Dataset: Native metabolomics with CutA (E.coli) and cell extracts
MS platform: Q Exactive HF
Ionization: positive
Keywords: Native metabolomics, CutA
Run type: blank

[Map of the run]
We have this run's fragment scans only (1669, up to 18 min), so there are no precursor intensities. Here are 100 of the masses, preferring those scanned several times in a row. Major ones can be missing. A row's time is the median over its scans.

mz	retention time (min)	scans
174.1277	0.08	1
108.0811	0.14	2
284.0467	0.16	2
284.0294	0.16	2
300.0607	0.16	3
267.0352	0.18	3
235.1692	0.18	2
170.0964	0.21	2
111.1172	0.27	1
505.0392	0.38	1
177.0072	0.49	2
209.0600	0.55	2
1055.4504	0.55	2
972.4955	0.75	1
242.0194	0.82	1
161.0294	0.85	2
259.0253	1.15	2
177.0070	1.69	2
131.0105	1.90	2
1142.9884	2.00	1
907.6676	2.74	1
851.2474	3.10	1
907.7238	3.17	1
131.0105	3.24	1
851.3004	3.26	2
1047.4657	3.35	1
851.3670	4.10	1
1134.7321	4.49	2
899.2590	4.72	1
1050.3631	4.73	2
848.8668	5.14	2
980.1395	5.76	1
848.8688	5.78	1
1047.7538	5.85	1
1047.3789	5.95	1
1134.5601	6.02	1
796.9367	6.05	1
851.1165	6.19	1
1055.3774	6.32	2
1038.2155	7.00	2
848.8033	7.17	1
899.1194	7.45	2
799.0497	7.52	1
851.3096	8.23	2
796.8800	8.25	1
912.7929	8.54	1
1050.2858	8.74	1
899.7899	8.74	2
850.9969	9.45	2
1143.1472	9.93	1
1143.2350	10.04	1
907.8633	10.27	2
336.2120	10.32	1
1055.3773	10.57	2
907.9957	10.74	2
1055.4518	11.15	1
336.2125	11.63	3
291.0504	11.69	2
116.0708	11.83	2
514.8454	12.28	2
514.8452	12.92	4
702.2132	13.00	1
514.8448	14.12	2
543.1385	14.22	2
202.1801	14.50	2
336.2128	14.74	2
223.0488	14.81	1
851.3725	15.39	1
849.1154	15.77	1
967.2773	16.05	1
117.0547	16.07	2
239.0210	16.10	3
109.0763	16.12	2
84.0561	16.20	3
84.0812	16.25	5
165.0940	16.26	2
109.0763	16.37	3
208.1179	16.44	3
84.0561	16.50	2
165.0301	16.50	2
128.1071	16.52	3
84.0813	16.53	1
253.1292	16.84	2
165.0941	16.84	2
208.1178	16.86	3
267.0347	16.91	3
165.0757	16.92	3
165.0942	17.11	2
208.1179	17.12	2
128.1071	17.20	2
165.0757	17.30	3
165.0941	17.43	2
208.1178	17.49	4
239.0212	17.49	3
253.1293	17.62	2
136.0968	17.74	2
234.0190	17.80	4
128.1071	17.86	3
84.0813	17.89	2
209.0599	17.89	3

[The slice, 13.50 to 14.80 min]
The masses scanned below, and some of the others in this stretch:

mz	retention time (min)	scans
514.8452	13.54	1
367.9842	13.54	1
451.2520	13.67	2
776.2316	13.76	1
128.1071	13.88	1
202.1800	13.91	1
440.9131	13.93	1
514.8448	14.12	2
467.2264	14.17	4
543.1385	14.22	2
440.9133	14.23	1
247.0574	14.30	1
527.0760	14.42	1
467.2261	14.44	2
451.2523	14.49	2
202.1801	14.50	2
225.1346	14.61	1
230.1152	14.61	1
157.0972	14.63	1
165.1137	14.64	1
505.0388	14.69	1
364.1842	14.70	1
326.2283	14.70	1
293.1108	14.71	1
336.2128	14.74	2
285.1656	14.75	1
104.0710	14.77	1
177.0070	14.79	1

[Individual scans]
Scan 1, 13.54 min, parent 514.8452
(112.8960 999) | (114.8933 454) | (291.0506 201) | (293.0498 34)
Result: Reads as inorganic or metal-containing ion. Estimated probability 0.80.

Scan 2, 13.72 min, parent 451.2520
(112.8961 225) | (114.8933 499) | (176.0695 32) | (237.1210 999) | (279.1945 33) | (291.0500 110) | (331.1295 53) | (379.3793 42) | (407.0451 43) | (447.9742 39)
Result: Best ion formula, uncertain: C20H36N4NaO6+. Estimated probability 0.82.
Annotated peaks:
  237.1210 C10H18N2NaO3+

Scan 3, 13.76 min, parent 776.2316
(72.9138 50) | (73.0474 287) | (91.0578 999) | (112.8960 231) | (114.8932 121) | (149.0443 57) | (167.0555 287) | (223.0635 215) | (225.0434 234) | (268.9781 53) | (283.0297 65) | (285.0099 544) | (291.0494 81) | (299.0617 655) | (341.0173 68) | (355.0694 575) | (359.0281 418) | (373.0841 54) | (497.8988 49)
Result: Reads as siloxane background ion. Estimated probability 0.95.

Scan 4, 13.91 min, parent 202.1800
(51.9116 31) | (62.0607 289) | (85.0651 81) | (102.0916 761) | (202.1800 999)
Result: Tentatively 4-Hydroxy-1-(2-hydroxyethyl)-2,2,6,6-tetramethylpiperidine, CC1(C)CC(O)CC(C)(C)N1CCO or a related isomer (C11H23NO2, [M+H]+). Estimated probability 0.53. Class: Piperidines.
Chance of each structure for C11H23NO2 [M+H]+:
  4-Hydroxy-1-(2-hydroxyethyl)-2,2,6,6-tetramethylpiperidine, CC1(C)CC(O)CC(C)(C)N1CCO 39%
  1-(2-hydroxyethyl)-2,2,5,6-tetramethylpiperidin-4-ol, CC1C(O)CC(C)(C)N(CCO)C1C 4%
  1-(2-hydroxyethyl)-2,2,5,5-tetramethylpiperidin-4-ol, CC1(C)CN(CCO)C(C)(C)CC1O 4%
  something else 53%
Annotated peaks:
  62.0607 C2H8NO+ (C9H16O lost)
  85.0651 C5H9O+ (C6H15NO lost)
  102.0916 C5H12NO+ (C6H12O lost)
  202.1800 C11H24NO2+ (precursor)

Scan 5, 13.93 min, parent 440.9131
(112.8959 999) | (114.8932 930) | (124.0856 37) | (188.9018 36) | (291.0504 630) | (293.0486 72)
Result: Reads as inorganic or metal-containing ion. Estimated probability 0.80.

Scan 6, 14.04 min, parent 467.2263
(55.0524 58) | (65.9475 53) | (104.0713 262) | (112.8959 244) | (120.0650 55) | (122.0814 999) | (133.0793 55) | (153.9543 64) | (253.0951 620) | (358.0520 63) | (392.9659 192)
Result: By mass alone: 122.0814 C4H12NO3+, 104.0713 C4H10NO2+. No confident formula. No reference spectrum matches.

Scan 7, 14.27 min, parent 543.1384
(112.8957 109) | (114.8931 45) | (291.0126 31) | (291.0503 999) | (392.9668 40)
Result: Formula candidates: C25H29NaO10P+, score 0.23. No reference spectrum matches.

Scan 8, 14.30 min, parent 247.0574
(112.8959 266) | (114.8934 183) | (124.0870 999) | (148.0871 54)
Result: By mass alone: 124.0870 C6H10N3+. No confident formula. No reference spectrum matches.

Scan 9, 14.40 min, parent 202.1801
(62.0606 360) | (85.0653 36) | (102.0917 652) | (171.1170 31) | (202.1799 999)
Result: Tentatively 4-Hydroxy-1-(2-hydroxyethyl)-2,2,6,6-tetramethylpiperidine, CC1(C)CC(O)CC(C)(C)N1CCO or a related isomer (C11H23NO2, [M+H]+). Estimated probability 0.53. Class: Piperidines.
Chance of each structure for C11H23NO2 [M+H]+:
  4-Hydroxy-1-(2-hydroxyethyl)-2,2,6,6-tetramethylpiperidine, CC1(C)CC(O)CC(C)(C)N1CCO 39%
  1-(2-hydroxyethyl)-2,2,5,6-tetramethylpiperidin-4-ol, CC1C(O)CC(C)(C)N(CCO)C1C 4%
  1-(2-hydroxyethyl)-2,2,5,5-tetramethylpiperidin-4-ol, CC1(C)CN(CCO)C(C)(C)CC1O 4%
  something else 53%
Annotated peaks:
  62.0606 C2H8NO+ (C9H16O lost)
  85.0653 C5H9O+ (C6H15NO lost)
  102.0917 C5H12NO+ (C6H12O lost)
  202.1799 C11H24NO2+ (precursor)

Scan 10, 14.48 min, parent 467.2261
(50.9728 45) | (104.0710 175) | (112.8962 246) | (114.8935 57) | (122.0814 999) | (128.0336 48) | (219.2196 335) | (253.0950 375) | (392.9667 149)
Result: By mass alone: 122.0814 C4H12NO3+, 104.0710 C4H10NO2+. No confident formula. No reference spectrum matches.

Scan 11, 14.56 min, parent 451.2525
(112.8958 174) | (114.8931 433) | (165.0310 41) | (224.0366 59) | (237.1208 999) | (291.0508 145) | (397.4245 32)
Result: Best ion formula, uncertain: C20H36N4NaO6+. Estimated probability 0.82.
Annotated peaks:
  237.1208 C10H18N2NaO3+

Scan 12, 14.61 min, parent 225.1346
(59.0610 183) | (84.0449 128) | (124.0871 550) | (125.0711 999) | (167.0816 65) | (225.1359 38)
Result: Best ion formula, uncertain: C10H17N4O2+. Another ion of the same compound would help confirm this. Estimated probability 0.90.
Annotated peaks:
  59.0610 C2H7N2+ (C8H10N2O2 lost)
  84.0449 C4H6NO+ (C6H11N3O lost)
  124.0871 C6H10N3+ (C4H7NO2 lost)
  125.0711 C6H9N2O+ (C4H8N2O lost)
  167.0816 C8H11N2O2+ (C2H6N2 lost)
  225.1359 C10H17N4O2+ (precursor)

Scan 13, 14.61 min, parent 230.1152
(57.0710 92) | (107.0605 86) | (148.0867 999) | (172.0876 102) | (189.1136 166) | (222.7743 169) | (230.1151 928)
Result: Composition C9H21KNO3+; not identified further. Another ion of the same compound would help confirm this.

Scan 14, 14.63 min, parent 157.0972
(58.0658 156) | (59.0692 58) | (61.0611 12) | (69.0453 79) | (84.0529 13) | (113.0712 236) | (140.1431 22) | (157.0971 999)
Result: Likely formula C7H12N2O2 ([M+H]+, ion C7H13N2O2+). Estimated probability 0.88.
Annotated peaks:
  58.0658 C3H8N+ (C4H5NO2 lost)
  69.0453 C3H5N2+ (C4H8O2 lost)
  113.0712 C5H9N2O+ (C2H4O lost)
  157.0971 C7H13N2O2+ (precursor)

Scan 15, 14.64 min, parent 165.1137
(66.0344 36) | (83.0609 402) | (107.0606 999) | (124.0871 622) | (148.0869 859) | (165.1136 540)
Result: Composition C8H13N4+; not identified further. Estimated probability 1.00.
Annotated peaks:
  83.0609 C4H7N2+ (C4H6N2 lost)
  107.0606 C6H7N2+ (C2H6N2 lost)
  124.0871 C6H10N3+ (C2H3N lost)
  148.0869 C8H10N3+ (NH3 lost)
  165.1136 C8H13N4+ (precursor)

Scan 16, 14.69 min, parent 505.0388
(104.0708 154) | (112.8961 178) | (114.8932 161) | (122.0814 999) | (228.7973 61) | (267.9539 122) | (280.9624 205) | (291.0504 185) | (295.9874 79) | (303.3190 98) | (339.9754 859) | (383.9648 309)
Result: By mass alone: 122.0814 C4H12NO3+, 104.0708 C4H10NO2+. No confident formula. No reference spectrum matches.

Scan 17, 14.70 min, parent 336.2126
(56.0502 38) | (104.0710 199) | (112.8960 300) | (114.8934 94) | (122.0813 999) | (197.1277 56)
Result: By mass alone: 122.0813 C4H12NO3+, 104.0710 C4H10NO2+. No confident formula. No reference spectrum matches.

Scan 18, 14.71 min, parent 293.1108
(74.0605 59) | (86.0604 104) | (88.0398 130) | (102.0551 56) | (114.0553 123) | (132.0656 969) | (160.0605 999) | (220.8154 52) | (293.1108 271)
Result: By mass alone: 114.0553 C5H8NO2+, 102.0551 C4H8NO2+, 88.0398 C3H6NO2+, 86.0604 C4H8NO+, 74.0605 C3H8NO+. Formula candidates: C12H18N2NaO5+, score 0.08. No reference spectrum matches.

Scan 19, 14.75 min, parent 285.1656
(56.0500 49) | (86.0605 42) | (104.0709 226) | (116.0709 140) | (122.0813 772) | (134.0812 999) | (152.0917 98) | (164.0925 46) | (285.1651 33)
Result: Likely formula C10H24N2O7 ([M+H]+, ion C10H25N2O7+). Estimated probability 0.79.
Chance of each structure for C10H24N2O7 [M+H]+:
  OCC(CO)(CO)NCOCNC(CO)(CO)CO (in silico) 13%
  something else 87%
Annotated peaks:
  56.0500 C3H6N+
  86.0605 C4H8NO+
  104.0709 C4H10NO2+ (C6H15NO5 lost)
  116.0709 C5H10NO2+
  122.0813 C4H12NO3+ (C6H13NO4 lost)
  134.0812 C5H12NO3+ (C5H13NO4 lost)
  152.0917 C5H14NO4+ (C5H11NO3 lost)
  164.0925 C6H14NO4+ (C4H11NO3 lost)
  285.1651 C10H25N2O7+ (precursor)

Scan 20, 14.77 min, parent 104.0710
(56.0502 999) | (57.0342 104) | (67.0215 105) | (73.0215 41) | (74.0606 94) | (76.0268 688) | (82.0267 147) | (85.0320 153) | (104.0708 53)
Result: Best ion formula, uncertain: C4H10NO2+. Estimated probability 0.83.
Annotated peaks:
  56.0502 C3H6N+ (CH4O2 lost)
  57.0342 C3H5O+ (CH5NO lost)
  74.0606 C3H8NO+ (CH2O lost)
  104.0708 C4H10NO2+ (precursor)

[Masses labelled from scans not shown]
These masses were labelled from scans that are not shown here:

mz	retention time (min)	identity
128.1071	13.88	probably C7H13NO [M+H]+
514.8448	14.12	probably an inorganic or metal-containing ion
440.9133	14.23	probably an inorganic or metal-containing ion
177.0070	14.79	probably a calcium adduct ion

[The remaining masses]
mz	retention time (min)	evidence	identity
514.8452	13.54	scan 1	probably an inorganic or metal-containing ion
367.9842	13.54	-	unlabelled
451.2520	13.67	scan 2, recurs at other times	tentatively C20H36N4NaO6+ (perhaps background, or a peak's tail)
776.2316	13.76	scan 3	probably a siloxane background ion
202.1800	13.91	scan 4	tentatively 4-Hydroxy-1-(2-hydroxyethyl)-2,2,6,6-tetramethylpiperidine or an isomer, C11H23NO2 [M+H]+, usually a lab contaminant
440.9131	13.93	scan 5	probably an inorganic or metal-containing ion
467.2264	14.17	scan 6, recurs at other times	unlabelled (perhaps background, or a peak's tail)
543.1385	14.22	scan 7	unlabelled
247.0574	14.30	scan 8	unlabelled
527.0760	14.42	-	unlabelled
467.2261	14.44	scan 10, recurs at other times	unlabelled (perhaps background, or a peak's tail)
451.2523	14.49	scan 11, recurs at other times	tentatively C20H36N4NaO6+ (perhaps background, or a peak's tail)
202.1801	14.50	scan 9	tentatively 4-Hydroxy-1-(2-hydroxyethyl)-2,2,6,6-tetramethylpiperidine or an isomer, C11H23NO2 [M+H]+, usually a lab contaminant
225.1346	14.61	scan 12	tentatively C10H17N4O2+
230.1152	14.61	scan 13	probably C9H21KNO3+
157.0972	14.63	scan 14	probably C7H12N2O2 [M+H]+
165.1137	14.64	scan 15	C8H13N4+
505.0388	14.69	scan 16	unlabelled
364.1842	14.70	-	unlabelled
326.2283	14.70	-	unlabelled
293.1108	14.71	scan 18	unlabelled
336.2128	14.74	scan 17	unlabelled
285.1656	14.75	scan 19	probably C10H24N2O7 [M+H]+
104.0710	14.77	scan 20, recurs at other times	tentatively C4H10NO2+ (perhaps background, or a peak's tail)